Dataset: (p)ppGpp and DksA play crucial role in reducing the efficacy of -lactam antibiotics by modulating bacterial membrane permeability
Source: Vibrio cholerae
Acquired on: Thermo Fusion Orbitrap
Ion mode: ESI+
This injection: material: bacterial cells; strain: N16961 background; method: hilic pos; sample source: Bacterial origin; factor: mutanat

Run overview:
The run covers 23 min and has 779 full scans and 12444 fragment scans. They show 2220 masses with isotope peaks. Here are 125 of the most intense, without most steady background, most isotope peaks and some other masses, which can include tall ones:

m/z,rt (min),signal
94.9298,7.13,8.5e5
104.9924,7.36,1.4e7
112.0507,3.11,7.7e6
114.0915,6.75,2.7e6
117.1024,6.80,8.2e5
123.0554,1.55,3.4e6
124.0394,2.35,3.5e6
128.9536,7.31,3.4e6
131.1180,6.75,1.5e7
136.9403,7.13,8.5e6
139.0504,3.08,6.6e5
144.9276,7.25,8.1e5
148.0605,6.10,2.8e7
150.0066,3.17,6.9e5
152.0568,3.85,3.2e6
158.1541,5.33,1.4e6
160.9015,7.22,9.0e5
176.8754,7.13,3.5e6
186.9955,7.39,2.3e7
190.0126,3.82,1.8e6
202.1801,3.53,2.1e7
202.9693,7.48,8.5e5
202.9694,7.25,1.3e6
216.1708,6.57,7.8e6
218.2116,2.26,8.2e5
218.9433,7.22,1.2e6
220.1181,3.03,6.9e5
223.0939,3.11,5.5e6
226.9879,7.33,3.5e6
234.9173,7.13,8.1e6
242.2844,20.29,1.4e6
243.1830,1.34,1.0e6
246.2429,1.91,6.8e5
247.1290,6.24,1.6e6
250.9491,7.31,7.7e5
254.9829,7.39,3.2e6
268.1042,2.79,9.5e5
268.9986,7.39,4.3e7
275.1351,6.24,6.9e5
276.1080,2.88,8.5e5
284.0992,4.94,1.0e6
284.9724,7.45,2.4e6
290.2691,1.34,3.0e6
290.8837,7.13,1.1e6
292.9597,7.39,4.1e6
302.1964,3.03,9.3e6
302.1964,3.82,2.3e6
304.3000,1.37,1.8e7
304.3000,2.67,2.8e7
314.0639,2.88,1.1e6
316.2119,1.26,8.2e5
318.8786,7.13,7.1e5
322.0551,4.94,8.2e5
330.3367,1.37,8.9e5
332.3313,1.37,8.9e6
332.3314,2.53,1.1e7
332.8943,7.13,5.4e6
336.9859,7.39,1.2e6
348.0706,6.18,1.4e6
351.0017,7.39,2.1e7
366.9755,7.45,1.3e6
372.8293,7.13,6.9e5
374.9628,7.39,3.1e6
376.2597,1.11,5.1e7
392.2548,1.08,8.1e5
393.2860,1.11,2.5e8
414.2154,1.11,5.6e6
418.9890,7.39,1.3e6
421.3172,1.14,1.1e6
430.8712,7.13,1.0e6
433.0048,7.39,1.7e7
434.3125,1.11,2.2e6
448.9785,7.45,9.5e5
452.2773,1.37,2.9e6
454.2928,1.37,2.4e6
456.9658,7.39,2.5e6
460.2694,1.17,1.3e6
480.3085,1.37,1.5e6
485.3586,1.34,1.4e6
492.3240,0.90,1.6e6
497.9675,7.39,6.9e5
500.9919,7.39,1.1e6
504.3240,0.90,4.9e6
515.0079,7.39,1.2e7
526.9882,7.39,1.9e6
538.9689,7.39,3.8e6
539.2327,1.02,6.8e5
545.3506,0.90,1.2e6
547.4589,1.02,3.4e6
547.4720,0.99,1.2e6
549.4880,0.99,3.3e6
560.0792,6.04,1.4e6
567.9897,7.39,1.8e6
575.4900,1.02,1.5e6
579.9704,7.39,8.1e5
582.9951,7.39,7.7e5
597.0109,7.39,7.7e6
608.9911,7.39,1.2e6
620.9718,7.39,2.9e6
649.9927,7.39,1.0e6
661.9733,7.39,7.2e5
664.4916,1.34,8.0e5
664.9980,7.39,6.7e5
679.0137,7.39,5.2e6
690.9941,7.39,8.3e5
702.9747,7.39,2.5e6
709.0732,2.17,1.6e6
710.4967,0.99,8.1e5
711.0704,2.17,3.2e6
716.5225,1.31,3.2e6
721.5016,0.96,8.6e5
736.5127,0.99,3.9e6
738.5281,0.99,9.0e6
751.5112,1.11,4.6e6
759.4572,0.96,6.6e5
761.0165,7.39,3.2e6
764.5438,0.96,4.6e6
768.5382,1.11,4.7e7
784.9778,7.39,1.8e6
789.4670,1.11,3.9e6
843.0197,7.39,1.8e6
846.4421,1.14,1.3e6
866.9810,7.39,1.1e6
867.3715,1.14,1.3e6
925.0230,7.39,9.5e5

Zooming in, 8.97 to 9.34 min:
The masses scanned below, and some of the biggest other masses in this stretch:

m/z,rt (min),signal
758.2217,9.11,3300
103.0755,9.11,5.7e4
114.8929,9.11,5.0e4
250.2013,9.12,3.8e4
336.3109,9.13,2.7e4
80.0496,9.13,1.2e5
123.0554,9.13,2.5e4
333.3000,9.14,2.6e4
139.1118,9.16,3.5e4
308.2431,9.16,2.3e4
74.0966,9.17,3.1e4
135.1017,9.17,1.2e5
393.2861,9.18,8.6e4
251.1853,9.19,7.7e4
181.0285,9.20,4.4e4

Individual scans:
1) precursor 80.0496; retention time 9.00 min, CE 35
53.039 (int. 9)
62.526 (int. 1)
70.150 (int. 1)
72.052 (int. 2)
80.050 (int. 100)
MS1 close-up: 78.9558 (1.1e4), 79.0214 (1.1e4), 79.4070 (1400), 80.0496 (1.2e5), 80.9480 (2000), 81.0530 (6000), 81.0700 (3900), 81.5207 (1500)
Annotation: Mass differences fit HCN to 53.039. Composition C5H6N+; not identified further. A better scan would help confirm this. (p = 0.96)

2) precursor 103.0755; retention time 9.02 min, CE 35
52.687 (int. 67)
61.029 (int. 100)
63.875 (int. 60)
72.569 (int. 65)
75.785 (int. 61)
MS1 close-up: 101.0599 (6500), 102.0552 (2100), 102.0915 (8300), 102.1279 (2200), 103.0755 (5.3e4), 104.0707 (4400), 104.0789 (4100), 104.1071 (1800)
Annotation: Mass differences fit C3H6 to 61.029. Composition C5H11O2+; not identified further. A better scan would help confirm this. Some main peaks are unassigned, so the spectrum may be mixed.

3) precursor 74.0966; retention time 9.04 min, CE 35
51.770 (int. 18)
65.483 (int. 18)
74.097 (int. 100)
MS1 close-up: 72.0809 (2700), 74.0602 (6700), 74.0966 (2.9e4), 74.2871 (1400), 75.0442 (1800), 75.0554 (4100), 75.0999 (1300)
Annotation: Composition C4H12N+; not identified further. A better scan would help confirm this.

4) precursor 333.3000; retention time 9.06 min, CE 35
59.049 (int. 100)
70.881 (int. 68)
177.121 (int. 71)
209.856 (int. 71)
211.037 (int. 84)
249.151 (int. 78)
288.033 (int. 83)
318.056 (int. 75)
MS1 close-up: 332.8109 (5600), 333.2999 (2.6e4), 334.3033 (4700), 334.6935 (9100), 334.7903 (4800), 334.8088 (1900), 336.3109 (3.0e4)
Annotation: Composition C19H41O4+; not identified further. A better scan would help confirm this. Some main peaks are unassigned, so the spectrum may be mixed.

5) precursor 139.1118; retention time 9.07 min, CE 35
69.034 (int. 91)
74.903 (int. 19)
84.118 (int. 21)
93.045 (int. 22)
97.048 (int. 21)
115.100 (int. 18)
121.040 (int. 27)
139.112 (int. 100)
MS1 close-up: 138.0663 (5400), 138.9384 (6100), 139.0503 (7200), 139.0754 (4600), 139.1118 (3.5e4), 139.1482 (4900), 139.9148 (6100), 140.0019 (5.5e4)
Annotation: Composition C9H15O+; not identified further. A better scan would help confirm this.

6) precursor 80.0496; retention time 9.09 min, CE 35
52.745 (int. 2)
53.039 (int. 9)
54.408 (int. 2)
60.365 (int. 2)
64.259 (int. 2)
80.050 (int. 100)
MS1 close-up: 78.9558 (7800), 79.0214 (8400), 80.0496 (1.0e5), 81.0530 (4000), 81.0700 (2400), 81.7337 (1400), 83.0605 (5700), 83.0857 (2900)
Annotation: Mass differences fit HCN to 53.039. Composition C5H6N+; not identified further. A better scan would help confirm this. (p = 0.97)

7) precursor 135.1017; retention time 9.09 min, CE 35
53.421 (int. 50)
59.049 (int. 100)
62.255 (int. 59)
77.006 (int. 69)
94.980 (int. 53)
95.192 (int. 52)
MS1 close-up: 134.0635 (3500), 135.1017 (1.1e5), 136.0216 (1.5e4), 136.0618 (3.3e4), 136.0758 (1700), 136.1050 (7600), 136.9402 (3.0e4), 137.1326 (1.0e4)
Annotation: Likely formula C6H14O3 ([M+H]+, ion C6H15O3+). Some main peaks are unassigned, so the spectrum may be mixed.

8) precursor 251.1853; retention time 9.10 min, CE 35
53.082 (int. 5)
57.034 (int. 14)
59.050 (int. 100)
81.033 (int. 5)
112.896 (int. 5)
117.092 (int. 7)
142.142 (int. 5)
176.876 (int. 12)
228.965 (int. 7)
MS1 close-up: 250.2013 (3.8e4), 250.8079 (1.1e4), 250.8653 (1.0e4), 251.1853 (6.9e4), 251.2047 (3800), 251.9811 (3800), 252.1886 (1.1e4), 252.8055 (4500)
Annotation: Tentatively Tetrapropylene glycol, CC(O)COC(C)COC(C)COC(C)CO (C12H26O5, [M+H]+). (p = 0.53). Class: Organooxygen compounds.
Ranked candidates for C12H26O5 [M+H]+: Tetrapropylene glycol, CC(O)COC(C)COC(C)COC(C)CO (0.53) | CC(O)COC(C)COCC(C)OCC(C)O (0.06) | 1-[2-[2-(2-hydroxypropoxy)propoxy]propoxy]propan-2-ol, CC(O)COCC(C)OCC(C)OCC(C)O (0.05) | CC(O)COCC(C)OC(C)COCC(C)O (0.05) | 3-[3-[3-(3-hydroxypropoxy)propoxy]propoxy]propan-1-ol, OCCCOCCCOCCCOCCCO (0.05) | other (0.26)

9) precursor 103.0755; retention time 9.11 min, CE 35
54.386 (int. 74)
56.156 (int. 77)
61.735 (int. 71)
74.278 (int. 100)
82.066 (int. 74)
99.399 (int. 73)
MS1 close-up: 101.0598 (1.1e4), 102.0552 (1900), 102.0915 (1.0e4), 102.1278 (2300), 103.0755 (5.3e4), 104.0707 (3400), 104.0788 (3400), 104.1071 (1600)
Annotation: Composition C5H11O2+; not identified further. A better scan would help confirm this. Some main peaks are unassigned, so the spectrum may be mixed.

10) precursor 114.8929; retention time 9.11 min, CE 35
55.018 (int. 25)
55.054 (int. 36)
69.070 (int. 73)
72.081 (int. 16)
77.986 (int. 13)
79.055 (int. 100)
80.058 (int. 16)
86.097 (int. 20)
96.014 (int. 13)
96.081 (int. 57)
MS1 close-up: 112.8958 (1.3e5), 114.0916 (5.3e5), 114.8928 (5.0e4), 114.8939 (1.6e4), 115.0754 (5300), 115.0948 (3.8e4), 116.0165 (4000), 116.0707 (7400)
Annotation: No confident match or formula. The spectrum may be mixed.

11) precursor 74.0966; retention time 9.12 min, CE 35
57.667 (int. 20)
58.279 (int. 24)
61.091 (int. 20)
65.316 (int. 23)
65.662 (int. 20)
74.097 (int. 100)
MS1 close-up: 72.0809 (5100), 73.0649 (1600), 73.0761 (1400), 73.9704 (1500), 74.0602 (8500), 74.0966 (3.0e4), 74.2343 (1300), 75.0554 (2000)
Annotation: Best ion formula, uncertain: C4H12N+. A better scan would help confirm this. Some main peaks are unassigned, so the spectrum may be mixed.

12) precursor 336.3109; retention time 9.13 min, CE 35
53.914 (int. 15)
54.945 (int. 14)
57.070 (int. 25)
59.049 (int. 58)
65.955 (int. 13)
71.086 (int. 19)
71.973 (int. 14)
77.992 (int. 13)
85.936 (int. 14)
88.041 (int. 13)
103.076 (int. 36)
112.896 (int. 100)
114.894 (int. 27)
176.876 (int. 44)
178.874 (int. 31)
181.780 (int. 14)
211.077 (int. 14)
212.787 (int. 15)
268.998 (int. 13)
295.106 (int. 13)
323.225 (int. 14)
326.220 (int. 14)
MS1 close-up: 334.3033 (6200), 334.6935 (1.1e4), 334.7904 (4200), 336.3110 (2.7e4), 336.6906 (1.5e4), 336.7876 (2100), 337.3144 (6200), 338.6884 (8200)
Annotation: Best ion formula, uncertain: C18H42NO4+. A better scan would help confirm this. Some main peaks are unassigned, so the spectrum may be mixed.

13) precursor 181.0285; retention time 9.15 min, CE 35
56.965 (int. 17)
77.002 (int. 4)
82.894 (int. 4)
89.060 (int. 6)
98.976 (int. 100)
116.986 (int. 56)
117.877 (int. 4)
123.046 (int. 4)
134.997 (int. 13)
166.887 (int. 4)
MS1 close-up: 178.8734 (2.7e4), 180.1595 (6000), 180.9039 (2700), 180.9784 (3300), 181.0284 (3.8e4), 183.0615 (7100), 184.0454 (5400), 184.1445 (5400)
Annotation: Reads as inorganic or metal-containing ion. (p = 0.80)

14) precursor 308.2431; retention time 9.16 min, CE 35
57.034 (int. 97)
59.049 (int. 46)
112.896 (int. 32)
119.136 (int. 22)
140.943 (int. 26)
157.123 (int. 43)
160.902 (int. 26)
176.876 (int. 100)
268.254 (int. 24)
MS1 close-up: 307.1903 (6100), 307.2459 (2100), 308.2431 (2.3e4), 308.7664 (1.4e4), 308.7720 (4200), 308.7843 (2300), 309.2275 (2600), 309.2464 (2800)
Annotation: Best ion formula, uncertain: C15H34NO5+. Another ion of the same compound would help confirm this. Some main peaks are unassigned, so the spectrum may be mixed.

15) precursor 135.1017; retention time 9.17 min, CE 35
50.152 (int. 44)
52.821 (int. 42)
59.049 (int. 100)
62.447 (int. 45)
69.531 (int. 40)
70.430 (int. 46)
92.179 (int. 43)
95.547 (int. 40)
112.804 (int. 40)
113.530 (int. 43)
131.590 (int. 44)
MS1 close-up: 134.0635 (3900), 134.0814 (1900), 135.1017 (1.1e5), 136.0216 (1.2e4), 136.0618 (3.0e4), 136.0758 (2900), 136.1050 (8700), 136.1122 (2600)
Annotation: Composition C6H15O3+; not identified further. A better scan would help confirm this. Some main peaks are unassigned, so the spectrum may be mixed.

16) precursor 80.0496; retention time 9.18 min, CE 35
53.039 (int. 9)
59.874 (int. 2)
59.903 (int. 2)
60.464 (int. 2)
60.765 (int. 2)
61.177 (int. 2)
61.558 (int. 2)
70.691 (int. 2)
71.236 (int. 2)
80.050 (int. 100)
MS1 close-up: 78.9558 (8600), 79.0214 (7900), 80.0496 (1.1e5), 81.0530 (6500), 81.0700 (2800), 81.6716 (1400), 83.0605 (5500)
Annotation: Mass differences fit HCN to 53.039. Composition C5H6N+; not identified further. A better scan would help confirm this.

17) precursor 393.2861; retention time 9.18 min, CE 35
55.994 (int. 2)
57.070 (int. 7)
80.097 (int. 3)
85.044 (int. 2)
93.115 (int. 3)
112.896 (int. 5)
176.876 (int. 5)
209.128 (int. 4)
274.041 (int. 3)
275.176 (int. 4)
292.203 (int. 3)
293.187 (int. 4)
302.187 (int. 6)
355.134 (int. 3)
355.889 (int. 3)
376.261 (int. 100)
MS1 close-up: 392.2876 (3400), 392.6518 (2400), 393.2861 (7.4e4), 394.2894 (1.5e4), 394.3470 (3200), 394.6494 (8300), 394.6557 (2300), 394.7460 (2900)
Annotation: Mass differences fit NH3 to 376.261. [M+NH4]+ of C21H33N3O3; a weak lead is CC(C)(C)C(=O)Nc1cc(NC(=O)C(C)(C)C)cc(NC(=O)C(C)(C)C)c1 or something close to it. (p = 0.51). Class: Benzene and substituted derivatives.
Ranked candidates for C21H33N3O3 [M+NH4]+: CC(C)(C)C(=O)Nc1cc(NC(=O)C(C)(C)C)cc(NC(=O)C(C)(C)C)c1 (0.43) | other (0.57)

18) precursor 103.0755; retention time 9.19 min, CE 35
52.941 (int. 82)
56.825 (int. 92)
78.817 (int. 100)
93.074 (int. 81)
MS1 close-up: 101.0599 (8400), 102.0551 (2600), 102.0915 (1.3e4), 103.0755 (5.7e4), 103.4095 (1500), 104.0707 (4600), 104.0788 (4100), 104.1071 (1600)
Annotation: Best ion formula, uncertain: C5H11O2+. A better scan would help confirm this. Some main peaks are unassigned, so the spectrum may be mixed.

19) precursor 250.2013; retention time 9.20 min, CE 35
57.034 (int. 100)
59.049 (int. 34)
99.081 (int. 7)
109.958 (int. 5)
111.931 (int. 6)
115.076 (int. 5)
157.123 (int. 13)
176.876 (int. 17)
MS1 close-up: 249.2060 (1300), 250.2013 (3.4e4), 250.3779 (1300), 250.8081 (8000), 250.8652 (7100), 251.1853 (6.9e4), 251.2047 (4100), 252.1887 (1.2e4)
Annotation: Best ion formula, uncertain: C12H28NO4+. (p = 0.67).
Ranked candidates for C12H24O4 [M+NH4]+: C=CCOCC(C)OCC(C)OCC(C)O (0.31) | 2-[2-(2-prop-2-enoxypropoxy)propoxy]propan-1-ol, C=CCOC(C)COC(C)COC(C)CO (0.05) | other (0.64)

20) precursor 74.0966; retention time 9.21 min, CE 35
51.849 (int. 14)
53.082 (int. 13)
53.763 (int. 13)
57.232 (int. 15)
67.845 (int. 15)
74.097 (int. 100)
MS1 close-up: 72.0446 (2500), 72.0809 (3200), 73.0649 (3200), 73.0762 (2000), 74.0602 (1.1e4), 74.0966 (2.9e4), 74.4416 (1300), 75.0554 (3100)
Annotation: Best ion formula, uncertain: C4H12N+. A better scan would help confirm this.

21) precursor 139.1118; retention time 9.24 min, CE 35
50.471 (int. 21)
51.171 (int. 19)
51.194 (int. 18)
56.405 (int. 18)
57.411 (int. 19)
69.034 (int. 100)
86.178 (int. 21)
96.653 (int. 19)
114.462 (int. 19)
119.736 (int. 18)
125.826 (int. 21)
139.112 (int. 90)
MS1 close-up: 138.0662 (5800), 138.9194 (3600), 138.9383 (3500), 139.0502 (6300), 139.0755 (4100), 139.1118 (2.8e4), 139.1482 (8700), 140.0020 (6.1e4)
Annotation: Composition C9H15O+; not identified further. A better scan would help confirm this. Some main peaks are unassigned, so the spectrum may be mixed.

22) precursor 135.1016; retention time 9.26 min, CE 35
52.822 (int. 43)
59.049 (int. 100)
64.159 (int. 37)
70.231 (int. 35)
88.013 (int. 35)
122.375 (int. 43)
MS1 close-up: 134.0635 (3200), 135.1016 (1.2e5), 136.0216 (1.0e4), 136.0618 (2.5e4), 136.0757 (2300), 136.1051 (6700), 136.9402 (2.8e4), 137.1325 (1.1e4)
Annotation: Composition C6H15O3+; not identified further. A better scan would help confirm this. Some main peaks are unassigned, so the spectrum may be mixed.

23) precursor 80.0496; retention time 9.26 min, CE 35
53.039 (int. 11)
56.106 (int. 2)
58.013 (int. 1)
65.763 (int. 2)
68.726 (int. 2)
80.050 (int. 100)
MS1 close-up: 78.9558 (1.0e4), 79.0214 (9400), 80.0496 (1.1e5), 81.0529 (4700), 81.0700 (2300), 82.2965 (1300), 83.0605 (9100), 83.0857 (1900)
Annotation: Mass differences fit HCN to 53.039. Composition C5H6N+; not identified further. A better scan would help confirm this. (p = 0.97)

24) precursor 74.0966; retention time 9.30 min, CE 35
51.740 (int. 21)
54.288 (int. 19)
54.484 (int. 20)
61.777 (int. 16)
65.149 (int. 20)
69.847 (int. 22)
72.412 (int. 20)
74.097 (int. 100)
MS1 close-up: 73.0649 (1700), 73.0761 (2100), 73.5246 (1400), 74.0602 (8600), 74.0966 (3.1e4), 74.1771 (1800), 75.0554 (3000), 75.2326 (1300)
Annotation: Composition C4H12N+; not identified further. A better scan would help confirm this. Some main peaks are unassigned, so the spectrum may be mixed.

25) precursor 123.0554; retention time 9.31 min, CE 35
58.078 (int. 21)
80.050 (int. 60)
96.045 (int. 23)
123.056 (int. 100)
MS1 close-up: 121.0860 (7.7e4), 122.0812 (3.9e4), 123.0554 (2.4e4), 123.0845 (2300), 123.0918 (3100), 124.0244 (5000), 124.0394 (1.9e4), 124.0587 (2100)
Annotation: Mass differences fit HCN to 96.045, HNCO to 80.050. Likely formula C6H6N2O ([M+H]+, ion C6H7N2O+). (p = 0.83).
Ranked candidates for C6H6N2O [M+H]+: Nicotinamide, NC(=O)c1cccnc1 (0.49) | Isonicotinamide, NC(=O)c1ccncc1 (0.28) | 4H-pyrrolo[1,2-e][1,2,5]oxadiazine, C1=NOc2cccn2C1 (0.03) | other (0.20)

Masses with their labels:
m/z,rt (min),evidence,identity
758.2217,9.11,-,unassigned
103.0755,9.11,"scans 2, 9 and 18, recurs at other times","probably C5H11O2+ (the spectrum may be mixed) (perhaps background, or a peak's tail)"
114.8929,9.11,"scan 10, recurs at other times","unassigned (perhaps background, or a peak's tail)"
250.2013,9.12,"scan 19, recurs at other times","tentatively C12H28NO4+ (perhaps background, or a peak's tail)"
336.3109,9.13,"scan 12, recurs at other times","tentatively C18H42NO4+ (the spectrum may be mixed) (perhaps background, or a peak's tail)"
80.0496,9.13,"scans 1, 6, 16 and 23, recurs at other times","probably C5H6N+ (perhaps background, or a peak's tail)"
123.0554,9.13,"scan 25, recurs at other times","probably C6H6N2O [M+H]+ (perhaps background, or a peak's tail)"
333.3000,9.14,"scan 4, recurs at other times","probably C19H41O4+ (the spectrum may be mixed) (perhaps background, or a peak's tail)"
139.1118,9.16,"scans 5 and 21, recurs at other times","probably C9H15O+ (perhaps background, or a peak's tail)"
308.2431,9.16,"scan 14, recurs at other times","tentatively C15H34NO5+ (the spectrum may be mixed) (perhaps background, or a peak's tail)"
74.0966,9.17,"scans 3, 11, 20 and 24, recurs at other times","probably C4H12N+ (perhaps background, or a peak's tail)"
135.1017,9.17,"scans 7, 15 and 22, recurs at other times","probably C6H14O3 [M+H]+ (the spectrum may be mixed) (perhaps background, or a peak's tail)"
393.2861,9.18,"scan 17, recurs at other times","tentatively CC(C)(C)C(=O)Nc1cc(NC(=O)C(C)(C)C)cc(NC(=O)C(C)(C)C)c1 or an isomer, C21H33N3O3 [M+NH4]+, usually a lab contaminant (perhaps background, or a peak's tail)"
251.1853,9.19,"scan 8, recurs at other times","tentatively Tetrapropylene glycol, C12H26O5 [M+H]+, usually a lab contaminant (perhaps background, or a peak's tail)"
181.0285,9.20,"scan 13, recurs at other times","probably an inorganic or metal-containing ion (perhaps background, or a peak's tail)"